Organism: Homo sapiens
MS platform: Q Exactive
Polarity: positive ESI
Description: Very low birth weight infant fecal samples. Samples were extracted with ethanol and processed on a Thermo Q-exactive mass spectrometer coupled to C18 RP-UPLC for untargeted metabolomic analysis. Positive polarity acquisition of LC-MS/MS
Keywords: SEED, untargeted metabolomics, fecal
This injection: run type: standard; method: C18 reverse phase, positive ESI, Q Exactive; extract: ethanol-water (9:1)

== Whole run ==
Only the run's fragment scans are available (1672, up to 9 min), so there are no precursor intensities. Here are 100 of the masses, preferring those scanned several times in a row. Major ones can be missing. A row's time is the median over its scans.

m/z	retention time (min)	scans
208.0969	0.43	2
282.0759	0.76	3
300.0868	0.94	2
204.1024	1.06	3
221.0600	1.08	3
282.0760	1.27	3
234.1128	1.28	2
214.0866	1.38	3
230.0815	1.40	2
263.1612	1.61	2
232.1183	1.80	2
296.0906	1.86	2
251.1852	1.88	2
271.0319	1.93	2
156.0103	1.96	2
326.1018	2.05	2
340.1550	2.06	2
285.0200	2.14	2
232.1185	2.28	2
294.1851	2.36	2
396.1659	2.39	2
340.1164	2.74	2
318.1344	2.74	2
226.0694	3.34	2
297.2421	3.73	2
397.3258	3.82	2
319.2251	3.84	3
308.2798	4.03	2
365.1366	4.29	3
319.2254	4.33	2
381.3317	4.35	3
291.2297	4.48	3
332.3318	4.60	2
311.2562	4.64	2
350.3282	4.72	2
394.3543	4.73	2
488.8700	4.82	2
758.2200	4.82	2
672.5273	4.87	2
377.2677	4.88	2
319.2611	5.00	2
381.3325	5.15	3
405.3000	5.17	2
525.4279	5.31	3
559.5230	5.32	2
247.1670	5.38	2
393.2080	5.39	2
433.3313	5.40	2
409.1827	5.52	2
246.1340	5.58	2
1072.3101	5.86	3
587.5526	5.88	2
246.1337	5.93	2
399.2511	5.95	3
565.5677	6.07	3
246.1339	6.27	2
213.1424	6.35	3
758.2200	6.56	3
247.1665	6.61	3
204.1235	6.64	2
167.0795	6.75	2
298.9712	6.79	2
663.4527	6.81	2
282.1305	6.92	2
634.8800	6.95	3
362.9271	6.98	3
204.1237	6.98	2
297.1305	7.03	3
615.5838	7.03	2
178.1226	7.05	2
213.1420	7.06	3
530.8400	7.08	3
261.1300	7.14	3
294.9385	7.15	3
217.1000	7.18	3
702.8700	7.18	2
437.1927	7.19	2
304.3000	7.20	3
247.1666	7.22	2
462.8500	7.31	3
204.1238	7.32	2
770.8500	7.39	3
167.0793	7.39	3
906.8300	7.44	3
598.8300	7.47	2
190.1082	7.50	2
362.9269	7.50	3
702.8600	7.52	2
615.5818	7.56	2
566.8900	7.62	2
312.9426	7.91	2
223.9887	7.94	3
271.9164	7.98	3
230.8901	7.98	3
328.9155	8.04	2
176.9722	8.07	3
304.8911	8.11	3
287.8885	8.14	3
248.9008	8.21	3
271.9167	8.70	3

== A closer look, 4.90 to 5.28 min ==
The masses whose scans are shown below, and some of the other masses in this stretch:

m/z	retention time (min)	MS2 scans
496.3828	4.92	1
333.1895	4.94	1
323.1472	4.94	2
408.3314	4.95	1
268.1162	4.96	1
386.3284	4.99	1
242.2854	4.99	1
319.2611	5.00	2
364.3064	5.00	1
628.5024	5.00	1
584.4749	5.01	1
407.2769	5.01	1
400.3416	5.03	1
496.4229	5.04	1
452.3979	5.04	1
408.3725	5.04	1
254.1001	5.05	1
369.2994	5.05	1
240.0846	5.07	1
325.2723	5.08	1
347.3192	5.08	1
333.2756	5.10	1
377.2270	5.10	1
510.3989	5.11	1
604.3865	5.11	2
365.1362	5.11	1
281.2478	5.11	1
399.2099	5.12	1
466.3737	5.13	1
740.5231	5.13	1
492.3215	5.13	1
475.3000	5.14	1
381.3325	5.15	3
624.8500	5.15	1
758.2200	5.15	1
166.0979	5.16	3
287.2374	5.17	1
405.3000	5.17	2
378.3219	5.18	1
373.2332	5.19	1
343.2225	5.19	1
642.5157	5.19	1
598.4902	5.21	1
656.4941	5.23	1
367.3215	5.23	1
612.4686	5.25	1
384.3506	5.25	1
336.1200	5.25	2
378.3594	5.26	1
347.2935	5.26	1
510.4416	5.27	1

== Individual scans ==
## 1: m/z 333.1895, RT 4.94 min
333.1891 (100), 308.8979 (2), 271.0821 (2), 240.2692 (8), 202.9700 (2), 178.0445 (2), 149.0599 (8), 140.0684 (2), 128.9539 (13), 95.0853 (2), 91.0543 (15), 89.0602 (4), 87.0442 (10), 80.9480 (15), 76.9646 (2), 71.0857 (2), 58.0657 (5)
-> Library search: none. No confident formula. Low-mass fragments fit 95.0853 C7H11+, 91.0543 C7H7+, 89.0602 C4H9O2+, 87.0442 C4H7O2+, 71.0857 C5H11+, 58.0657 C3H8N+. Possible markers: 91.0543 (benzyl or tropylium), 89.0602 (polyethylene glycol unit).

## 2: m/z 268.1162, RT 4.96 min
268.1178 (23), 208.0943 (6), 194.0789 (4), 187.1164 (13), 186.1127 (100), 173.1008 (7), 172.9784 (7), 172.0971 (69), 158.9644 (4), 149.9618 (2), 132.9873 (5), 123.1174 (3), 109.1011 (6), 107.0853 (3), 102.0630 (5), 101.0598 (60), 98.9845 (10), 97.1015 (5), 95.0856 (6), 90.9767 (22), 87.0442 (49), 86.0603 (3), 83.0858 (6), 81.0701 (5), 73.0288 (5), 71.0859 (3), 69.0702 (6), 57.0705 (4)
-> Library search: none. No confident formula. Low-mass fragments fit 109.1011 C8H13+, 95.0856 C7H11+, 87.0442 C4H7O2+, 83.0858 C6H11+, 81.0701 C6H9+, 69.0702 C5H9+.

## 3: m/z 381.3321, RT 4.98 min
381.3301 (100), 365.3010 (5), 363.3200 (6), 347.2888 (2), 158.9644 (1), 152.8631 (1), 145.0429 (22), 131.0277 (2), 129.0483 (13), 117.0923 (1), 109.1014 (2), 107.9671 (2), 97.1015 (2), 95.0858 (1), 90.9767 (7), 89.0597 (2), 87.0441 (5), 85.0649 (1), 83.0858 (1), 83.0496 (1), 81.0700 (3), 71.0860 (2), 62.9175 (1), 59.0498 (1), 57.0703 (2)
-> Ion formula probably C19H45N2O5+. This ion alone may not settle the call.

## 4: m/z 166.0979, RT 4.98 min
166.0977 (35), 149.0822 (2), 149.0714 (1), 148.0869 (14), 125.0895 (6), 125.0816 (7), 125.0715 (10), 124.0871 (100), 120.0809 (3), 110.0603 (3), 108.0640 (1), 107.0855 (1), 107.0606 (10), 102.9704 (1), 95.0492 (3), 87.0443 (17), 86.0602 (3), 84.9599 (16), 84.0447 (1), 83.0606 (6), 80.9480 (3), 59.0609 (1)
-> C8H12N3O+; most likely C8H11N3O as [M+H]+. No structure assigned. Estimated probability 0.85.
Peak formulas, by exact mass: m/z 83.0606 C4H7N2+ loss of C4H5NO; m/z 107.0606 C6H7N2+ loss of C2H5NO; m/z 124.0871 C6H10N3+ loss of C2H2O; m/z 125.0715 C6H9N2O+ loss of C2H3N; m/z 148.0869 C8H10N3+ loss of H2O; m/z 166.0977 C8H12N3O+ precursor
Structure candidates for C8H11N3O [M+H]+, most likely first: N-(2,4-diaminophenyl)acetamide, CC(=O)Nc1ccc(N)cc1N: 8%; CC(=O)Nc1cnc(C)nc1C (in silico): 5%; N-(2,5-dimethylpyrimidin-4-yl)acetamide, CC(=O)Nc1nc(C)ncc1C (in silico): 3%; other: 84%

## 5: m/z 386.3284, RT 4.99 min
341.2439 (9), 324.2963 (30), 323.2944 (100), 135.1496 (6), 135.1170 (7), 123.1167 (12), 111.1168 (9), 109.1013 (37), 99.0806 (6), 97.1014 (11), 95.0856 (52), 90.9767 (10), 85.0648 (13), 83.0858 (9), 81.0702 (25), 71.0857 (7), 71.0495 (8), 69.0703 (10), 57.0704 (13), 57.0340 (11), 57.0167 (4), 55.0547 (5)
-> Ion formula probably C22H44NO4+. Estimated probability 0.63.
Peak formulas, by exact mass: m/z 55.0547 C4H7+; m/z 57.0340 C3H5O+; m/z 57.0704 C4H9+; m/z 69.0703 C5H9+; m/z 71.0495 C4H7O+; m/z 71.0857 C5H11+; m/z 81.0702 C6H9+; m/z 83.0858 C6H11+; m/z 85.0648 C5H9O+; m/z 95.0856 C7H11+; m/z 97.1014 C7H13+; m/z 99.0806 C6H11O+; m/z 109.1013 C8H13+; m/z 111.1168 C8H15+; m/z 123.1167 C9H15+; m/z 135.1170 C10H15+; m/z 323.2944 C21H39O2+ loss of CH5NO2

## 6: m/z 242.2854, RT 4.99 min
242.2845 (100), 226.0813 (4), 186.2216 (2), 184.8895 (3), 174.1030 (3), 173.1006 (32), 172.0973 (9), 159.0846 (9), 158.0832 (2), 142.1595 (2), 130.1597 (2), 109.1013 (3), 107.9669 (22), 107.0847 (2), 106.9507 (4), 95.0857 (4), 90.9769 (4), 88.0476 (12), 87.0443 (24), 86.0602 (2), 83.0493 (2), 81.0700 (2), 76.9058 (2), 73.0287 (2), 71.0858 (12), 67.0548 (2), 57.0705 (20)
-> The ion is C16H36N+.

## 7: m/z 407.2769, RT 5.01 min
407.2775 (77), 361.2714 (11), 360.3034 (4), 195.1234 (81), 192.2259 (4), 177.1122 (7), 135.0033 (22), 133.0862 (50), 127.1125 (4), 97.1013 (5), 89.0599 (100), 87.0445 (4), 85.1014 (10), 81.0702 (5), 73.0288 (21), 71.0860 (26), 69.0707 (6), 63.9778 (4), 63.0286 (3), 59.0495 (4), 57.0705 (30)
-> Ion formula probably C22H40NaO5+. This ion alone may not settle the call. Estimated probability 0.57.
Peak formulas, by exact mass: m/z 57.0705 C4H9+; m/z 59.0495 C3H7O+; m/z 69.0707 C5H9+; m/z 71.0860 C5H11+; m/z 73.0288 C3H5O2+; m/z 81.0702 C6H9+; m/z 85.1014 C6H13+; m/z 87.0445 C4H7O2+; m/z 97.1013 C7H13+; m/z 195.1234 C8H19O5+; m/z 361.2714 C21H38NaO3+ loss of CH2O2; m/z 407.2775 C22H40NaO5+ precursor

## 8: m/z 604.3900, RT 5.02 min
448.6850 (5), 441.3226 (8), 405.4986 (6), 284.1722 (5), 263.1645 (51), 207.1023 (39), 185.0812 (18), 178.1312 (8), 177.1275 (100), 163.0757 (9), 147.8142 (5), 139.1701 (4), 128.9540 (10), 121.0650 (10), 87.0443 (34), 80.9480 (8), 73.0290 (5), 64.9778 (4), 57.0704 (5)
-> Likely Cc1cc(CCC(=O)OCCOCCOCCOC(=O)CCc2cc(C)c(O)c(C(C)(C)C)c2)cc(C(C)(C)C)c1O (C34H50O8, [M+NH4]+). Estimated probability 0.82. Likely class: Benzene and substituted derivatives.
Peak formulas, by exact mass: m/z 57.0704 C4H9+; m/z 73.0290 C3H5O2+; m/z 87.0443 C4H7O2+; m/z 121.0650 C8H9O+; m/z 163.0757 C10H11O2+; m/z 177.1275 C12H17O+; m/z 185.0812 C9H13O4+; m/z 207.1023 C12H15O3+; m/z 263.1645 C16H23O3+; m/z 284.1722 C11H26NO7+; m/z 441.3226 C25H45O6+
Structure candidates for C34H50O8 [M+NH4]+, most likely first: Cc1cc(CCC(=O)OCCOCCOCCOC(=O)CCc2cc(C)c(O)c(C(C)(C)C)c2)cc(C(C)(C)C)c1O: 82%; other: 18%

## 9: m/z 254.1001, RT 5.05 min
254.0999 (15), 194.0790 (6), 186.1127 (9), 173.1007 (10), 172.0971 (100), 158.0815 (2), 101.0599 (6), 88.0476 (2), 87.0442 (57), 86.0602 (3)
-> Tentatively 2-[acetyl(2-acetyloxyethyl)amino]ethyl acetate, CC(=O)OCCN(CCOC(C)=O)C(C)=O (C10H17NO5, [M+Na]+). Estimated probability 0.65.
Peak formulas, by exact mass: m/z 87.0442 C4H7O2+; m/z 101.0599 C5H9O2+; m/z 172.0971 C8H14NO3+ loss of C2H3NaO2; m/z 186.1127 C9H16NO3+ loss of CHNaO2; m/z 194.0790 C8H13NNaO3+ loss of C2H4O2; m/z 254.0999 C10H17NNaO5+ precursor
Structure candidates for C10H17NO5 [M+Na]+, most likely first: 2-[acetyl(2-acetyloxyethyl)amino]ethyl acetate, CC(=O)OCCN(CCOC(C)=O)C(C)=O: 65%; other: 35%

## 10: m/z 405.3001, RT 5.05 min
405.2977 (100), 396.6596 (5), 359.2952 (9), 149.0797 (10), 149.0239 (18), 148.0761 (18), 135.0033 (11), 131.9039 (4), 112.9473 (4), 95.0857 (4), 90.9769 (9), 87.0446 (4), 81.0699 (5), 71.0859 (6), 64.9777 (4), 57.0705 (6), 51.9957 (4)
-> Ion formula probably C25H41O4+.

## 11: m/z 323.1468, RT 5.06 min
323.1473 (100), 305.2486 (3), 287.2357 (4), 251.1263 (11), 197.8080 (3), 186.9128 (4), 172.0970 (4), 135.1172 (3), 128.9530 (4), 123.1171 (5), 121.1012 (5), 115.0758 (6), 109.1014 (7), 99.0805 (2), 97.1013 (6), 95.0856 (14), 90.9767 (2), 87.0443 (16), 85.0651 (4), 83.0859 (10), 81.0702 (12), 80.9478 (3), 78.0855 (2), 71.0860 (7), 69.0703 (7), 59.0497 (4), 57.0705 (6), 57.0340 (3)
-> Ion formula probably C15H24NaO6+. Estimated probability 0.56.
Peak formulas, by exact mass: m/z 57.0340 C3H5O+; m/z 57.0705 C4H9+; m/z 59.0497 C3H7O+; m/z 69.0703 C5H9+; m/z 71.0860 C5H11+; m/z 81.0702 C6H9+; m/z 83.0859 C6H11+; m/z 85.0651 C5H9O+; m/z 87.0443 C4H7O2+; m/z 95.0856 C7H11+; m/z 97.1013 C7H13+; m/z 99.0805 C6H11O+; m/z 109.1014 C8H13+; m/z 115.0758 C6H11O2+; m/z 121.1012 C9H13+; m/z 123.1171 C9H15+; m/z 135.1172 C10H15+; m/z 251.1263 C12H20NaO4+ loss of C3H4O2; m/z 323.1473 C15H24NaO6+ precursor

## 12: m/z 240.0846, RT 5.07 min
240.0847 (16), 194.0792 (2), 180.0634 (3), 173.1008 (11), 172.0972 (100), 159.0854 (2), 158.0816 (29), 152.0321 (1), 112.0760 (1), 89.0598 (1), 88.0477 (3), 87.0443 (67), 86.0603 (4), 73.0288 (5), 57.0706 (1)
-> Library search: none. Candidate ion formulas, none certain: C9H15NNaO5+, score 0.14. Low-mass fragments fit 87.0443 C4H7O2+.

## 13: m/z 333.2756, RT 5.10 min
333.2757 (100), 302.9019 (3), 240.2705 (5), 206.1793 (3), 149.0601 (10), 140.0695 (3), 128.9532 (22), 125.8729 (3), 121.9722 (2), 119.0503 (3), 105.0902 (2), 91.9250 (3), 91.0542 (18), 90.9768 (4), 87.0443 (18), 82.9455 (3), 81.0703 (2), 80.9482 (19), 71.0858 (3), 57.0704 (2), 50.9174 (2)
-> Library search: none. No confident formula. Low-mass fragments fit 105.0902 C5H13O2+, 91.0542 C7H7+, 87.0443 C4H7O2+, 81.0703 C6H9+, 71.0858 C5H11+, 57.0704 C4H9+. Possible markers: 91.0542 (benzyl or tropylium).

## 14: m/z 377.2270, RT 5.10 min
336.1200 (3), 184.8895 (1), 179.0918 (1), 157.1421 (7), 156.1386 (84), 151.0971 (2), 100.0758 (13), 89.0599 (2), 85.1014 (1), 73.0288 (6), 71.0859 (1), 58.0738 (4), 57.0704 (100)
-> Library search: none. Candidate ion formulas, none certain: C17H33N2O7+, score 0.09. Low-mass fragments fit 73.0288 C3H5O2+, 57.0704 C4H9+.

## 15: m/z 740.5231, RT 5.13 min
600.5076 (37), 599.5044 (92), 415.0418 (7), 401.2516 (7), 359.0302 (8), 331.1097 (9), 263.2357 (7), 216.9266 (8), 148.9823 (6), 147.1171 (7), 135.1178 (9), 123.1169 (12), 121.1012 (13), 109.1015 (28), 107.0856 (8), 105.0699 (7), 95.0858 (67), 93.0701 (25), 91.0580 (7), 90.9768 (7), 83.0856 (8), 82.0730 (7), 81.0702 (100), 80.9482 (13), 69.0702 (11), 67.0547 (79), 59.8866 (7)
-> Level 3: PE 36:4 | C41H74NO8P | [M+H]+.
Peak formulas, by exact mass: m/z 67.0547 C5H7+; m/z 69.0702 C5H9+; m/z 81.0702 C6H9+; m/z 83.0856 C6H11+; m/z 93.0701 C7H9+; m/z 95.0858 C7H11+; m/z 105.0699 C8H9+; m/z 107.0856 C8H11+; m/z 109.1015 C8H13+; m/z 121.1012 C9H13+; m/z 123.1169 C9H15+; m/z 135.1178 C10H15+; m/z 147.1171 C11H15+; m/z 263.2357 C18H31O+; m/z 331.1097 C18H20O4P+; m/z 599.5044 C39H67O4+

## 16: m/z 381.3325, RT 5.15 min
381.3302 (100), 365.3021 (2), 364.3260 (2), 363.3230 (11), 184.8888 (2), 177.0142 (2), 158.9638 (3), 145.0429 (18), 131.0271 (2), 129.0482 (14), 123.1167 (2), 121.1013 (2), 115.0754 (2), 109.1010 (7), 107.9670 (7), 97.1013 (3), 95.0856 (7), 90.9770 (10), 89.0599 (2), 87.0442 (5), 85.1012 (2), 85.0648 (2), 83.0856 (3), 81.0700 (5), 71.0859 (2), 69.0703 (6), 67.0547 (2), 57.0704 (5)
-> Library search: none. No confident formula. Precursor loses H2O to 363.3230. Low-mass fragments fit 123.1167 C9H15+, 121.1013 C9H13+, 109.1010 C8H13+, 97.1013 C7H13+, 95.0856 C7H11+, 89.0599 C4H9O2+, 87.0442 C4H7O2+, 85.1012 C6H13+, 83.0856 C6H11+, 81.0700 C6H9+, 71.0859 C5H11+, 69.0703 C5H9+, 67.0547 C5H7+, 57.0704 C4H9+.

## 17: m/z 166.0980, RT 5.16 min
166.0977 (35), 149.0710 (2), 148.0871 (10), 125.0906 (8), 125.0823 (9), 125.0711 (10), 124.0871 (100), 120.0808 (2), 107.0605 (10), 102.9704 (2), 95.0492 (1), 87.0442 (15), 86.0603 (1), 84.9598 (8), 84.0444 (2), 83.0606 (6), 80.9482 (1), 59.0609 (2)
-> C8H12N3O+; most likely C8H11N3O as [M+H]+. No structure assigned. Estimated probability 0.81.
Peak formulas, by exact mass: m/z 83.0606 C4H7N2+ loss of C4H5NO; m/z 107.0605 C6H7N2+ loss of C2H5NO; m/z 124.0871 C6H10N3+ loss of C2H2O; m/z 125.0711 C6H9N2O+ loss of C2H3N; m/z 148.0871 C8H10N3+ loss of H2O; m/z 166.0977 C8H12N3O+ precursor
Structure candidates for C8H11N3O [M+H]+, most likely first: N-(2,4-diaminophenyl)acetamide, CC(=O)Nc1ccc(N)cc1N: 6%; CC(=O)Nc1ccc(C)c(N)n1 (in silico): 5%; CC(=O)Nc1nc(N)ccc1C (in silico): 4%; CC(=O)Nc1cc(C)cc(N)n1 (in silico): 4%; other: 81%

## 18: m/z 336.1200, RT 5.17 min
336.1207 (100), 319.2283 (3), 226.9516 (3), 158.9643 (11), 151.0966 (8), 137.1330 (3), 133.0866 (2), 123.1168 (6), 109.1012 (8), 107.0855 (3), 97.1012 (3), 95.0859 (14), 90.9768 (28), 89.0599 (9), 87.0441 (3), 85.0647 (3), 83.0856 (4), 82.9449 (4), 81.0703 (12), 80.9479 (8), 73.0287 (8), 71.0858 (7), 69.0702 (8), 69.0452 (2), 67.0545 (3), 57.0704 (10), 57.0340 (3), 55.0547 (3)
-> Ion formula probably C18H19NNaO4+. Estimated probability 0.56.
Peak formulas, by exact mass: m/z 55.0547 C4H7+; m/z 57.0340 C3H5O+; m/z 57.0704 C4H9+; m/z 67.0545 C5H7+; m/z 69.0702 C5H9+; m/z 71.0858 C5H11+; m/z 73.0287 C3H5O2+; m/z 81.0703 C6H9+; m/z 83.0856 C6H11+; m/z 85.0647 C5H9O+; m/z 87.0441 C4H7O2+; m/z 95.0859 C7H11+; m/z 97.1012 C7H13+; m/z 107.0855 C8H11+; m/z 109.1012 C8H13+; m/z 123.1168 C9H15+; m/z 336.1207 C18H19NNaO4+ precursor

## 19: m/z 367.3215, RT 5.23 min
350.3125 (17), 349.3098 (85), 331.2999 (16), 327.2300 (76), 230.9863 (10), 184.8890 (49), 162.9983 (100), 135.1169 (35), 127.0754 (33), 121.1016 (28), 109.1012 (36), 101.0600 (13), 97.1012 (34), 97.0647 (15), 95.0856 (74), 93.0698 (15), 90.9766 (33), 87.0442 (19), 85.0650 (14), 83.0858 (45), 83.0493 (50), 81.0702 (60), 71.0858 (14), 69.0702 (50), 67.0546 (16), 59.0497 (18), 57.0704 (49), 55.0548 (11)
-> C23H43O3+; most likely C23H42O3 as [M+H]+. No structure assigned. Estimated probability 0.83.
Peak formulas, by exact mass: m/z 55.0548 C4H7+; m/z 57.0704 C4H9+; m/z 59.0497 C3H7O+; m/z 67.0546 C5H7+; m/z 69.0702 C5H9+; m/z 71.0858 C5H11+; m/z 81.0702 C6H9+; m/z 83.0493 C5H7O+; m/z 83.0858 C6H11+; m/z 85.0650 C5H9O+; m/z 87.0442 C4H7O2+; m/z 93.0698 C7H9+; m/z 95.0856 C7H11+; m/z 97.0647 C6H9O+; m/z 97.1012 C7H13+; m/z 101.0600 C5H9O2+; m/z 109.1012 C8H13+; m/z 121.1016 C9H13+; m/z 127.0754 C7H11O2+; m/z 135.1169 C10H15+; m/z 331.2999 C23H39O+ loss of 2 H2O; m/z 349.3098 C23H41O2+ loss of H2O

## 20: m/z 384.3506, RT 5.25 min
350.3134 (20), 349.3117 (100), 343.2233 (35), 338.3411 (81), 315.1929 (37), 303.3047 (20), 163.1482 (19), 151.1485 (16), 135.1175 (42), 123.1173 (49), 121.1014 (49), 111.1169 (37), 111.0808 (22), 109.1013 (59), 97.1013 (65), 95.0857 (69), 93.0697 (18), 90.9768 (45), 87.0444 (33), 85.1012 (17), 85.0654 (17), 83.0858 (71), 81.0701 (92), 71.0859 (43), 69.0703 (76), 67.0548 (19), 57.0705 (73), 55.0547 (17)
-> Appears at about the same time as scan 19, and the two masses fit one molecule, C23H42O3, as [M+H]+ there and [M+NH4]+ here. That would make the ion C23H46NO3+.
Peak formulas, by exact mass: m/z 55.0547 C4H7+; m/z 57.0705 C4H9+; m/z 67.0548 C5H7+; m/z 69.0703 C5H9+; m/z 71.0859 C5H11+; m/z 81.0701 C6H9+; m/z 83.0858 C6H11+; m/z 85.0654 C5H9O+; m/z 85.1012 C6H13+; m/z 87.0444 C4H7O2+; m/z 93.0697 C7H9+; m/z 95.0857 C7H11+; m/z 97.1013 C7H13+; m/z 109.1013 C8H13+; m/z 111.0808 C7H11O+; m/z 111.1169 C8H15+; m/z 121.1014 C9H13+; m/z 123.1173 C9H15+; m/z 135.1175 C10H15+; m/z 151.1485 C11H19+; m/z 163.1482 C12H19+; m/z 303.3047 C22H39+; m/z 338.3411 C22H44NO+ loss of CH2O2; m/z 349.3117 C23H41O2+ loss of H2O + NH3

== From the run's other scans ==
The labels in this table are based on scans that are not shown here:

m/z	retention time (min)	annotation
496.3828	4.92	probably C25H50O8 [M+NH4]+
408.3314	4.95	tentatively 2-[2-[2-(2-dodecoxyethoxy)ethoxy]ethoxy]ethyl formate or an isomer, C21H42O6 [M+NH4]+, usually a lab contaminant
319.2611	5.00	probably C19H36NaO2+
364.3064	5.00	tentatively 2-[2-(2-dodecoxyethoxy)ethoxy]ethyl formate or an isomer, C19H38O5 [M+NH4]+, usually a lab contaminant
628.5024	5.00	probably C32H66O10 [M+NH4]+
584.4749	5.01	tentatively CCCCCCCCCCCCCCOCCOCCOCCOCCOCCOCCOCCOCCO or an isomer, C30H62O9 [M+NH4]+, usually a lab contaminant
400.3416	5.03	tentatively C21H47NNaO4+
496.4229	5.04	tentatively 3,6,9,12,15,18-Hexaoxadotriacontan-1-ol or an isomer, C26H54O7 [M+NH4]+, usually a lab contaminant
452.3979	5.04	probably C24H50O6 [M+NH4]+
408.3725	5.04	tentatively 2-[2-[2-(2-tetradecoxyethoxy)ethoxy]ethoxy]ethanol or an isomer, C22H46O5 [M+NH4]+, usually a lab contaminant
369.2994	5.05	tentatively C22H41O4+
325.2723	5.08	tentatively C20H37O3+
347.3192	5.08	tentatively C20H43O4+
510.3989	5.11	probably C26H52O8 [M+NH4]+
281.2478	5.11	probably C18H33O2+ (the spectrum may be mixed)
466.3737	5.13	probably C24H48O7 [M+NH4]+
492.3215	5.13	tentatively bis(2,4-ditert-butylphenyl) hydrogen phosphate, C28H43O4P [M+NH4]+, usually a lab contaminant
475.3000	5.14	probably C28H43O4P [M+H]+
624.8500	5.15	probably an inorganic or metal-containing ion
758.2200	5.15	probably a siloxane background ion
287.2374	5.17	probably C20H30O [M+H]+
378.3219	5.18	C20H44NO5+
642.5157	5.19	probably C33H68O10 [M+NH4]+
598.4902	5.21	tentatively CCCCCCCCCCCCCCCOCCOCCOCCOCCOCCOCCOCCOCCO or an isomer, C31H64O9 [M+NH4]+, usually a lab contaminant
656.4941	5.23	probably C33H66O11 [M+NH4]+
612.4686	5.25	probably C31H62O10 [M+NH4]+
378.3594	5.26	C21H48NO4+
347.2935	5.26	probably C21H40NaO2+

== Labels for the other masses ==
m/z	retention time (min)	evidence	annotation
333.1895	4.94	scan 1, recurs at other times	unknown (perhaps background, or a peak's tail)
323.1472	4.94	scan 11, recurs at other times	tentatively C15H24NaO6+ (perhaps background, or a peak's tail)
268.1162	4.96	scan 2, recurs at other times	unknown (perhaps background, or a peak's tail)
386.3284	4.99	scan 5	tentatively C22H44NO4+
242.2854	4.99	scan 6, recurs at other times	probably C16H36N+ (perhaps background, or a peak's tail)
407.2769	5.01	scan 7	tentatively C22H40NaO5+
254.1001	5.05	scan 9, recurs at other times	tentatively 2-[acetyl(2-acetyloxyethyl)amino]ethyl acetate, C10H17NO5 [M+Na]+, usually a lab contaminant (perhaps background, or a peak's tail)
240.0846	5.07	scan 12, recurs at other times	unknown (perhaps background, or a peak's tail)
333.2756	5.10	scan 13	unknown
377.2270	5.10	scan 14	unknown
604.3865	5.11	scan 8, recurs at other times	likely Cc1cc(CCC(=O)OCCOCCOCCOC(=O)CCc2cc(C)c(O)c(C(C)(C)C)c2)cc(C(C)(C)C)c1O, C34H50O8 [M+NH4]+, usually a lab contaminant (perhaps background, or a peak's tail)
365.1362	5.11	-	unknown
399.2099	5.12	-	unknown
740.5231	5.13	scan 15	PE 36:4, C41H74NO8P [M+H]+
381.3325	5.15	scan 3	tentatively C19H45N2O5+
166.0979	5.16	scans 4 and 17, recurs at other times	probably C8H11N3O [M+H]+ (perhaps background, or a peak's tail)
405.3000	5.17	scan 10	tentatively C25H41O4+
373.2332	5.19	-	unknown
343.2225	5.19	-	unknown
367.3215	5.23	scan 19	probably C23H42O3 [M+H]+
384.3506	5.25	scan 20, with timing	probably [M+NH4]+ of the molecule that gives 367.3215 (C23H42O3)
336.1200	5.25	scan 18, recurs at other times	tentatively C18H19NNaO4+ (perhaps background, or a peak's tail)
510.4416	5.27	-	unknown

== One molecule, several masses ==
- At 5.23 min, 2 masses probably come from one molecule, C23H42O3: 367.3215 [M+H]+ and 384.3506 [M+NH4]+.